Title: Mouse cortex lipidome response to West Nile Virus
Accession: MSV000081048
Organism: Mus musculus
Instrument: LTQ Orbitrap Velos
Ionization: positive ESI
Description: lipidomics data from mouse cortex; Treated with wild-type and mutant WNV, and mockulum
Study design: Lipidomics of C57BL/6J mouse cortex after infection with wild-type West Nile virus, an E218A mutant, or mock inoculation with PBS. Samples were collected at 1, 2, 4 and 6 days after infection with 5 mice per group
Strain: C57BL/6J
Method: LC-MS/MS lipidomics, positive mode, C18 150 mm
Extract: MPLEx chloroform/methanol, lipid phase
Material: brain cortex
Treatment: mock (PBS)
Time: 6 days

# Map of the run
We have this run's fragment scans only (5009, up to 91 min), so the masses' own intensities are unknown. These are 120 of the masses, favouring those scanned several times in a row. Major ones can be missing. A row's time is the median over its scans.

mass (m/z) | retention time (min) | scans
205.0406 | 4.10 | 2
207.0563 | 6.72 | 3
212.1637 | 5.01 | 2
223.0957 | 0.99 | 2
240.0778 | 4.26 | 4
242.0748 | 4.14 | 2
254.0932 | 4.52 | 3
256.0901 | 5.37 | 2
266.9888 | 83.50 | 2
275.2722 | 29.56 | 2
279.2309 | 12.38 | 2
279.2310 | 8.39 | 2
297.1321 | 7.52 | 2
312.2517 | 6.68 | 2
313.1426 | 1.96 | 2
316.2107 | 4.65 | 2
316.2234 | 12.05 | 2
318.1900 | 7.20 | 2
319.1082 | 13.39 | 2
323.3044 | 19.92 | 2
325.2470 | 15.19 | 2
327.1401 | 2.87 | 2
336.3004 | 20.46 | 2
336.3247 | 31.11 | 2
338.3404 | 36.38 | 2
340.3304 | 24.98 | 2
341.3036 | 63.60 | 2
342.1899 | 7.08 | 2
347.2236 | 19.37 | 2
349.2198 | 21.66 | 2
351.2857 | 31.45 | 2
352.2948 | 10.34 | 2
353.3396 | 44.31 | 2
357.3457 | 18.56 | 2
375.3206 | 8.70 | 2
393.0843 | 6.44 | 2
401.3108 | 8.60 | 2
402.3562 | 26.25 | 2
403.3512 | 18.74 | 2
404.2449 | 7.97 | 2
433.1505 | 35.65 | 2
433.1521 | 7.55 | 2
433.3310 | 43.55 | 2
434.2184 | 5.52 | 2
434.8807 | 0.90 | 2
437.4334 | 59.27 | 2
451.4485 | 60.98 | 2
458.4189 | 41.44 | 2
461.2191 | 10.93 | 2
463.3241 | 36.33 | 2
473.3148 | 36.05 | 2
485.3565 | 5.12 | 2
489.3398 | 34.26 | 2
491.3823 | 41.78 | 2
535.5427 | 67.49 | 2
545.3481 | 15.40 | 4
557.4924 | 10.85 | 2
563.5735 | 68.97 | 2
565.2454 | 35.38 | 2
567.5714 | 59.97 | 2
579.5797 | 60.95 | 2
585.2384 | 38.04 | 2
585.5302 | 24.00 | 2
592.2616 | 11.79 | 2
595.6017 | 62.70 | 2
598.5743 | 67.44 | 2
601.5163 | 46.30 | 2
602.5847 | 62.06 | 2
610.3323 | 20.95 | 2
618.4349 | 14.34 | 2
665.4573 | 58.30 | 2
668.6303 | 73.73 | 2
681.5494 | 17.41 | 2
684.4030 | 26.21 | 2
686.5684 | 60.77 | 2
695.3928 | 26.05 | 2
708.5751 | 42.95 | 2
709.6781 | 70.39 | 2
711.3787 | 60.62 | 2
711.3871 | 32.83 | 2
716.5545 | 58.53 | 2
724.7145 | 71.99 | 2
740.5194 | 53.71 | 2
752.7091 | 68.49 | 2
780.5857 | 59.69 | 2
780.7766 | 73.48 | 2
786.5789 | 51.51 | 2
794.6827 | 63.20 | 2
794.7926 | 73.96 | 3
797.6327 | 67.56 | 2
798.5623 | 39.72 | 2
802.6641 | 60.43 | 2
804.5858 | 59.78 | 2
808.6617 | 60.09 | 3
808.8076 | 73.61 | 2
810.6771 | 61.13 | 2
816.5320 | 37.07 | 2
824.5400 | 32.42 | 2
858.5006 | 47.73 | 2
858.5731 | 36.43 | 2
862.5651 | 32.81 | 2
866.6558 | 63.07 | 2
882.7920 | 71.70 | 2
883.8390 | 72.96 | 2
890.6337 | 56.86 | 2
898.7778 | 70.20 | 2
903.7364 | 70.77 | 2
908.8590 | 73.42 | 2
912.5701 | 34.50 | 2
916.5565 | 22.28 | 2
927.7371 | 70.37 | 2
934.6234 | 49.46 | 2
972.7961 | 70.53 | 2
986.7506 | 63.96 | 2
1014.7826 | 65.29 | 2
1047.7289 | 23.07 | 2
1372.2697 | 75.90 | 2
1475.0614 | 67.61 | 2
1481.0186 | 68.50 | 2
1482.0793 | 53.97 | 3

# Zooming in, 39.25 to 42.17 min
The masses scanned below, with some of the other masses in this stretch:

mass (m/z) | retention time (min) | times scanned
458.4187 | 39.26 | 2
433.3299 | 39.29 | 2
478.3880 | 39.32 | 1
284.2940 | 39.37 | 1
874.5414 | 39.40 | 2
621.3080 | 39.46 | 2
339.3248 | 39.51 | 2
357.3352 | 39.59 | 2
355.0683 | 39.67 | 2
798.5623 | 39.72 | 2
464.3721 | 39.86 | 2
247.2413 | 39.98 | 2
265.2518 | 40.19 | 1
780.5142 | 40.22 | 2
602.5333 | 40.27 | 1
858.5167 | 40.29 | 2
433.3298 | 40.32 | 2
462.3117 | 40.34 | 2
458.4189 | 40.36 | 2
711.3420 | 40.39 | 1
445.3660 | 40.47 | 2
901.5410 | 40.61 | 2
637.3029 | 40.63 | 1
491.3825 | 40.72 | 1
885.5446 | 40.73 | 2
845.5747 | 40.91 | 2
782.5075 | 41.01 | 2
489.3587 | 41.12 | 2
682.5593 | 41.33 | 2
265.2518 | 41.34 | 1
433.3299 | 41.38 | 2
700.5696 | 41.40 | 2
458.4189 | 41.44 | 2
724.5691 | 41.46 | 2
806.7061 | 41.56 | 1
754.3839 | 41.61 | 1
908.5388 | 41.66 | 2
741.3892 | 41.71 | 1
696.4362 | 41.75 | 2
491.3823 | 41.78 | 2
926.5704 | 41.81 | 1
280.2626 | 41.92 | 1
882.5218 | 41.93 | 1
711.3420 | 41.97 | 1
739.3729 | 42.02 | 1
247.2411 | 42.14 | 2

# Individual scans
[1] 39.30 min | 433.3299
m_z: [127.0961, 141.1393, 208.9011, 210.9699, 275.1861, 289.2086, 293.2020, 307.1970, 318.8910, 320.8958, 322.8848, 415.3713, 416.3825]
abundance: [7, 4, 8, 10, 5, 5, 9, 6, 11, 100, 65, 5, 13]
Tentative composition C27H45O4+. Another ion of the same compound would help confirm this. Some main peaks are unassigned, so the spectrum may be mixed.

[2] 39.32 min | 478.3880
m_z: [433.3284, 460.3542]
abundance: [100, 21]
Tentative composition C29H52NO4+. This scan alone may not settle the call.

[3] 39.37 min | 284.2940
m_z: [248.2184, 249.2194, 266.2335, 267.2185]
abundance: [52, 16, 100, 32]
Tentative composition C18H38NO+. This scan alone may not settle the call. Some main peaks are unassigned, so the spectrum may be mixed.

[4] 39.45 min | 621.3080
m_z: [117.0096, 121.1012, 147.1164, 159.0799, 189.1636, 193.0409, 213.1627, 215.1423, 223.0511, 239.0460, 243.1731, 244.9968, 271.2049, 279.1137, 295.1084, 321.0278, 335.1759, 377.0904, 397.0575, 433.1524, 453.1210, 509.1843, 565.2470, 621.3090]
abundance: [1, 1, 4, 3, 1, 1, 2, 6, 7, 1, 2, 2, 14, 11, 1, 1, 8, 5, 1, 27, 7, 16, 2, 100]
C33H51O7P2+; most likely C33H50O7P2 as [M+H]+. No structure assigned. (p = 0.96). Class: Benzene and substituted derivatives.
Annotated peaks: 121.1012 C9H13+; 147.1164 C11H15+; 159.0799 C11H11O+; 189.1636 C14H21+; 213.1627 C16H21+; 215.1423 C15H19O+; 223.0511 C11H12O3P+; 239.0460 C11H12O4P+; 243.1731 C17H23O+; 244.9968 C5H11O7P2+; 271.2049 C19H27O+; 279.1137 C15H20O3P+; 295.1084 C15H20O4P+; 321.0278 C11H15O7P2+; 335.1759 C19H28O3P+; 377.0904 C15H23O7P2+; 433.1524 C19H31O7P2+; 453.1210 C21H27O7P2+; 509.1843 C25H35O7P2+; 565.2470 C29H43O7P2+ (loss of C4H8); 621.3090 C33H51O7P2+ (precursor)

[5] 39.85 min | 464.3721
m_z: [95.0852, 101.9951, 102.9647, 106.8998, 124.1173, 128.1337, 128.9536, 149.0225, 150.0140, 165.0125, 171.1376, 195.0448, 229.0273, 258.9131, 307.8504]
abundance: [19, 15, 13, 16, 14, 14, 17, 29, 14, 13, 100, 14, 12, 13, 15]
Ion formula C28H50NO4+; adduct and structure open. (p = 0.92).
Annotated peaks: 95.0852 C7H11+; 149.0225 C8H5O3+; 171.1376 C10H19O2+

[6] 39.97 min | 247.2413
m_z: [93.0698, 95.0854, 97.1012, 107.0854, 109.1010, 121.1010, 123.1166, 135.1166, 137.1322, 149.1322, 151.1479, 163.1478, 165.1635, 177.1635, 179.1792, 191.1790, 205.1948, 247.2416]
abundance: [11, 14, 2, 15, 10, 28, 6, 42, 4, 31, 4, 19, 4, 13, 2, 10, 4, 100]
Ion formula C18H31+; adduct and structure open. (p = 1.00).
Annotated peaks: 93.0698 C7H9+; 95.0854 C7H11+; 97.1012 C7H13+; 107.0854 C8H11+; 109.1010 C8H13+; 121.1010 C9H13+; 123.1166 C9H15+; 135.1166 C10H15+; 137.1322 C10H17+; 149.1322 C11H17+ (loss of C7H14); 151.1479 C11H19+ (loss of C7H12); 163.1478 C12H19+ (loss of C6H12); 165.1635 C12H21+ (loss of C6H10); 177.1635 C13H21+ (loss of C5H10); 179.1792 C13H23+ (loss of C5H8); 191.1790 C14H23+ (loss of C4H8); 205.1948 C15H25+ (loss of C3H6); 247.2416 C18H31+ (precursor)

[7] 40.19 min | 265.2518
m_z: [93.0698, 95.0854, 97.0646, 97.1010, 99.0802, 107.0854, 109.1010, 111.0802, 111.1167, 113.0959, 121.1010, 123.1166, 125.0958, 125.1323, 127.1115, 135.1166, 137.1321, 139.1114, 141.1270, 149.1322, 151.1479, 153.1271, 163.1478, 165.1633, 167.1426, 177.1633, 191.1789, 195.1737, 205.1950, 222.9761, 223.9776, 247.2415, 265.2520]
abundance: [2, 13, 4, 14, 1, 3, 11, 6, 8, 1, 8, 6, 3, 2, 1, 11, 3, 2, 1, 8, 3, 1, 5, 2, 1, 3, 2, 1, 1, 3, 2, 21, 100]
Ion formula C18H33O+; adduct and structure open. (p = 1.00). Class: Fatty Acyls.
Annotated peaks: 93.0698 C7H9+; 95.0854 C7H11+; 97.0646 C6H9O+; 97.1010 C7H13+; 99.0802 C6H11O+; 107.0854 C8H11+; 109.1010 C8H13+; 111.0802 C7H11O+; 111.1167 C8H15+; 113.0959 C7H13O+; 121.1010 C9H13+; 123.1166 C9H15+; 125.0958 C8H13O+; 125.1323 C9H17+; 127.1115 C8H15O+; 135.1166 C10H15+; 137.1321 C10H17+; 139.1114 C9H15O+; 141.1270 C9H17O+; 149.1322 C11H17+; 151.1479 C11H19+; 153.1271 C10H17O+; 163.1478 C12H19+; 165.1633 C12H21+; 167.1426 C11H19O+ (loss of C7H14); 177.1633 C13H21+ (loss of C5H12O); 191.1789 C14H23+ (loss of C4H10O); 195.1737 C13H23O+ (loss of C5H10); 205.1950 C15H25+ (loss of C3H8O); 247.2415 C18H31+ (loss of H2O); 265.2520 C18H33O+ (precursor)

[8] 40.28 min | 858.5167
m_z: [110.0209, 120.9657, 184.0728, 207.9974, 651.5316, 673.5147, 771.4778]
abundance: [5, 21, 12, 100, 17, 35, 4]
C46H78NNaO10P+; most likely C46H78NO10P as [M+Na]+. No structure assigned. (p = 0.97). Class: Glycerophospholipids.
Annotated peaks: 110.0209 C3H5NNaO2+; 207.9974 C3H8NNaO6P+

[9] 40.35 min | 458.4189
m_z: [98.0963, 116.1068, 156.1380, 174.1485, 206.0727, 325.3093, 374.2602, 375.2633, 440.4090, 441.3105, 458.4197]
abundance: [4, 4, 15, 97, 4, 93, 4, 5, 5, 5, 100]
C27H56NO4+; most likely C27H55NO4 as [M+H]+. No structure assigned. (p = 0.94). Class: Fatty Acyls.
Chance of each structure for C27H55NO4 [M+H]+: CCCCCCCCCCCCCCCCCC(=O)OC(C)CN(CC(C)O)CC(C)O (in silico), p=0.10; something else, p=0.90
Annotated peaks: 98.0963 C6H12N+; 116.1068 C6H14NO+; 156.1380 C9H18NO+; 174.1485 C9H20NO2+; 325.3093 C21H41O2+; 440.4090 C27H54NO3+ (loss of H2O); 458.4197 C27H56NO4+ (precursor)

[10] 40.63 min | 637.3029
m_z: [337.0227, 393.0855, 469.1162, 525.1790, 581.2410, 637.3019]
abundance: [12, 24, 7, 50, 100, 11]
Precursor loses C4H8 to 581.2410. Candidate ion formulas, none certain: C28H46N4NaO11+ 0.16. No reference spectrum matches.

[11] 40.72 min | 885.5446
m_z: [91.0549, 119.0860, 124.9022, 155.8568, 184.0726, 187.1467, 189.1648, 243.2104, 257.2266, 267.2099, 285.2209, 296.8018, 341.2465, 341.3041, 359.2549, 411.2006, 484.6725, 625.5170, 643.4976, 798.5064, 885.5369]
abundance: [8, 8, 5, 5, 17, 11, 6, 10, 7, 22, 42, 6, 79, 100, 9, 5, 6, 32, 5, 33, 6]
C47H82O13P+; most likely C47H81O13P as [M+H]+. No structure assigned. (p = 0.98). Class: Glycerophospholipids.
Annotated peaks: 91.0549 C7H7+; 119.0860 C9H11+; 243.2104 C18H27+; 257.2266 C19H29+; 267.2099 C20H27+; 285.2209 C20H29O+; 341.2465 C23H33O2+; 341.3041 C21H41O3+; 411.2006 C21H31O8+; 885.5369 C47H82O13P+ (precursor)

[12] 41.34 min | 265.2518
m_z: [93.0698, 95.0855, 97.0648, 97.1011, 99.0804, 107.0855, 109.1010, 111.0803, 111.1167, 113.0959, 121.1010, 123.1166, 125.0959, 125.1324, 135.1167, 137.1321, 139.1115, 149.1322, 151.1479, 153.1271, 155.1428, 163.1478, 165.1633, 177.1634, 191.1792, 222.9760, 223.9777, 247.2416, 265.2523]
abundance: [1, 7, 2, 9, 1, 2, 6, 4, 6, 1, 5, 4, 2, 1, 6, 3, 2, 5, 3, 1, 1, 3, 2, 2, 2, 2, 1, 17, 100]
Ion formula C18H33O+; adduct and structure open. (p = 1.00). Class: Fatty Acyls.
Annotated peaks: 93.0698 C7H9+; 95.0855 C7H11+; 97.0648 C6H9O+; 97.1011 C7H13+; 99.0804 C6H11O+; 107.0855 C8H11+; 109.1010 C8H13+; 111.0803 C7H11O+; 111.1167 C8H15+; 113.0959 C7H13O+; 121.1010 C9H13+; 123.1166 C9H15+; 125.0959 C8H13O+; 125.1324 C9H17+; 135.1167 C10H15+; 137.1321 C10H17+; 139.1115 C9H15O+; 149.1322 C11H17+; 151.1479 C11H19+; 153.1271 C10H17O+; 155.1428 C10H19O+; 163.1478 C12H19+; 165.1633 C12H21+; 177.1634 C13H21+ (loss of C5H12O); 191.1792 C14H23+ (loss of C4H10O); 247.2416 C18H31+ (loss of H2O); 265.2523 C18H33O+ (precursor)

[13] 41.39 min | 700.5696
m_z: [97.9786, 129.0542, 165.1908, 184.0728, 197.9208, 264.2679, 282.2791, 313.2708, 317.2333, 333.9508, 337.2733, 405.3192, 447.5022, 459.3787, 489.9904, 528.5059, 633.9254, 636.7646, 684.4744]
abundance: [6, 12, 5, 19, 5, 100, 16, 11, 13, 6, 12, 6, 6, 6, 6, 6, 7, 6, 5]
HexCer 18:1;O2/16:0, C40H77NO8, [M+H]+; hexosylceramide by its class-specific fragments.
Annotated peaks: 129.0542 C6H9O3+; 264.2679 C18H34N+; 282.2791 C18H36NO+; 317.2333 C20H31NO2+•; 337.2733 C21H37O3+; 405.3192 C22H45O6+

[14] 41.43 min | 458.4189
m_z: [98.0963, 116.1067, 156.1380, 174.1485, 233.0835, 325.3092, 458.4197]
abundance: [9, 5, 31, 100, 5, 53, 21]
C27H56NO4+; most likely C27H55NO4 as [M+H]+. No structure assigned. (p = 0.94). Class: Fatty Acyls.
Chance of each structure for C27H55NO4 [M+H]+: CCCCCCCCCCCCCCCCCC(=O)OC(C)CN(CC(C)O)CC(C)O (in silico), p=0.10; something else, p=0.90
Annotated peaks: 98.0963 C6H12N+; 116.1067 C6H14NO+; 156.1380 C9H18NO+; 174.1485 C9H20NO2+; 325.3092 C21H41O2+; 458.4197 C27H56NO4+ (precursor)

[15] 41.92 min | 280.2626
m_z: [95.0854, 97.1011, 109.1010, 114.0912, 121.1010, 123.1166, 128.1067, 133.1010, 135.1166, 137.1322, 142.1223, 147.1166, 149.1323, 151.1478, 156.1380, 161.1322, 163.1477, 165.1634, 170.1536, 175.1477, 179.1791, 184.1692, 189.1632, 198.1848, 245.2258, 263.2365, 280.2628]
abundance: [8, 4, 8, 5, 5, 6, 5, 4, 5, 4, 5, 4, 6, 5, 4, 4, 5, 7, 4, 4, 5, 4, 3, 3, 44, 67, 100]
Ion formula C18H34NO+; adduct and structure open. (p = 1.00). Class: Fatty Acyls.
Annotated peaks: 95.0854 C7H11+; 97.1011 C7H13+; 109.1010 C8H13+; 114.0912 C6H12NO+; 121.1010 C9H13+; 123.1166 C9H15+; 128.1067 C7H14NO+; 133.1010 C10H13+; 135.1166 C10H15+; 137.1322 C10H17+; 142.1223 C8H16NO+; 147.1166 C11H15+; 149.1323 C11H17+; 151.1478 C11H19+; 156.1380 C9H18NO+; 163.1477 C12H19+; 165.1634 C12H21+; 170.1536 C10H20NO+; 179.1791 C13H23+; 184.1692 C11H22NO+ (loss of C7H12); 198.1848 C12H24NO+ (loss of C6H10); 245.2258 C18H29+ (loss of H2O + NH3); 263.2365 C18H31O+ (loss of NH3); 280.2628 C18H34NO+ (precursor)

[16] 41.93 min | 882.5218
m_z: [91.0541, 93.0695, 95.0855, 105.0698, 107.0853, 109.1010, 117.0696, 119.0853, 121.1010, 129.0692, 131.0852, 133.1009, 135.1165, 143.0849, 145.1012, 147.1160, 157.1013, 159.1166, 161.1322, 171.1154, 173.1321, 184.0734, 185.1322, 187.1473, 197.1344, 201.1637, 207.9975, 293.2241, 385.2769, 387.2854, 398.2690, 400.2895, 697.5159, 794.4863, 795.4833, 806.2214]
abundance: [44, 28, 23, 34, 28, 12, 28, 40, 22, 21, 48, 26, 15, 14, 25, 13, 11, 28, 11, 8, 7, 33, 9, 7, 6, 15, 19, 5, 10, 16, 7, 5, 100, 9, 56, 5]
[M+H]+ of PS 44:11, C50H76NO10P (rule-based lipid annotation).
Annotated peaks: 91.0541 C7H7+; 93.0695 C7H9+; 95.0855 C7H11+; 105.0698 C8H9+; 107.0853 C8H11+; 109.1010 C8H13+; 117.0696 C9H9+; 119.0853 C9H11+; 121.1010 C9H13+; 129.0692 C10H9+; 131.0852 C10H11+; 133.1009 C10H13+; 135.1165 C10H15+; 143.0849 C11H11+; 145.1012 C11H13+; 147.1160 C11H15+; 157.1013 C12H13+; 159.1166 C12H15+; 161.1322 C12H17+; 173.1321 C13H17+; 185.1322 C14H17+; 187.1473 C14H19+; 201.1637 C15H21+; 293.2241 C15H34O3P+; 398.2690 C25H36NO3+

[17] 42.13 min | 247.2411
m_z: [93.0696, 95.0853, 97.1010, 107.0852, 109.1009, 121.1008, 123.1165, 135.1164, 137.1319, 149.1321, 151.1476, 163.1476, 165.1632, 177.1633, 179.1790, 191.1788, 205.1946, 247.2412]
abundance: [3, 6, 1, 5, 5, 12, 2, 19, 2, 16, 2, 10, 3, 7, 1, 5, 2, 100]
Ion formula C18H31+; adduct and structure open. (p = 1.00).
Annotated peaks: 93.0696 C7H9+; 95.0853 C7H11+; 97.1010 C7H13+; 107.0852 C8H11+; 109.1009 C8H13+; 121.1008 C9H13+; 123.1165 C9H15+; 135.1164 C10H15+; 137.1319 C10H17+; 149.1321 C11H17+ (loss of C7H14); 151.1476 C11H19+ (loss of C7H12); 163.1476 C12H19+ (loss of C6H12); 165.1632 C12H21+ (loss of C6H10); 177.1633 C13H21+ (loss of C5H10); 179.1790 C13H23+ (loss of C5H8); 191.1788 C14H23+ (loss of C4H8); 205.1946 C15H25+ (loss of C3H6); 247.2412 C18H31+ (precursor)

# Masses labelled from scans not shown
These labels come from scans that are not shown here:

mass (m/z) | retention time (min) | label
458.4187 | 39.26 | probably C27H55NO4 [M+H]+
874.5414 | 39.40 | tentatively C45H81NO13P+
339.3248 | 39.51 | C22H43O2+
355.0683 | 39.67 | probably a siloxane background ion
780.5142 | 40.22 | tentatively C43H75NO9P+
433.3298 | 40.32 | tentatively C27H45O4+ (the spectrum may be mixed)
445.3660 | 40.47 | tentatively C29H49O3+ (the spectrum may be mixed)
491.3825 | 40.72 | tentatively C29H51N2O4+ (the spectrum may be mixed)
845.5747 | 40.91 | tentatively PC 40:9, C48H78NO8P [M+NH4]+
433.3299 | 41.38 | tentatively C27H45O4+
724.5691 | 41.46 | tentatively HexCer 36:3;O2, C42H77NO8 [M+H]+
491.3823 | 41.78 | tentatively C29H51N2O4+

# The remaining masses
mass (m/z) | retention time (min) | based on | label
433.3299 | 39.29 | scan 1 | tentatively C27H45O4+ (the spectrum may be mixed)
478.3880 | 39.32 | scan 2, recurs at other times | tentatively C29H52NO4+ (perhaps background, or a peak's tail)
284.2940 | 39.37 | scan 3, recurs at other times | tentatively C18H38NO+ (the spectrum may be mixed) (perhaps background, or a peak's tail)
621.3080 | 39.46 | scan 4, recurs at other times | probably C33H50O7P2 [M+H]+ (perhaps background, or a peak's tail)
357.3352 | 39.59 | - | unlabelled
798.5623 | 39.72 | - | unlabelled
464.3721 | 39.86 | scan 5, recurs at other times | C28H50NO4+ (perhaps background, or a peak's tail)
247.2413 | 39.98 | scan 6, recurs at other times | C18H31+ (perhaps background, or a peak's tail)
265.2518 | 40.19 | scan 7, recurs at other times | C18H33O+ (perhaps background, or a peak's tail)
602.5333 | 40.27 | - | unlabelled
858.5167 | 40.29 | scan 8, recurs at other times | probably C46H78NO10P [M+Na]+ (perhaps background, or a peak's tail)
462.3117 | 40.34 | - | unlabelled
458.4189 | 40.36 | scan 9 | probably C27H55NO4 [M+H]+
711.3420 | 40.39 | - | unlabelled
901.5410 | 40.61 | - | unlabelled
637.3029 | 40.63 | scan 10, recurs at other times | unlabelled (perhaps background, or a peak's tail)
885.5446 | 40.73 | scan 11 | probably C47H81O13P [M+H]+
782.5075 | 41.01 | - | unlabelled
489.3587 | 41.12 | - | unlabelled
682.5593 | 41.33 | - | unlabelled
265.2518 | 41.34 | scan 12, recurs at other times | C18H33O+ (perhaps background, or a peak's tail)
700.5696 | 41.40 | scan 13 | HexCer 18:1;O2/16:0, C40H77NO8 [M+H]+
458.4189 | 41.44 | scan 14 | probably C27H55NO4 [M+H]+
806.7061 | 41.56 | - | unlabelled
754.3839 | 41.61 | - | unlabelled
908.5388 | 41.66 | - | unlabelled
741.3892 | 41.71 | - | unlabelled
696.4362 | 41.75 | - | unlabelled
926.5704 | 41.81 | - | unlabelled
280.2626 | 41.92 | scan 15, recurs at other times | C18H34NO+ (perhaps background, or a peak's tail)
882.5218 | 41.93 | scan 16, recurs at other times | PS 44:11, C50H76NO10P [M+H]+ (perhaps background, or a peak's tail)
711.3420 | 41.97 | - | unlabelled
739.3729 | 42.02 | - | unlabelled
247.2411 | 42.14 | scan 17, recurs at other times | C18H31+ (perhaps background, or a peak's tail)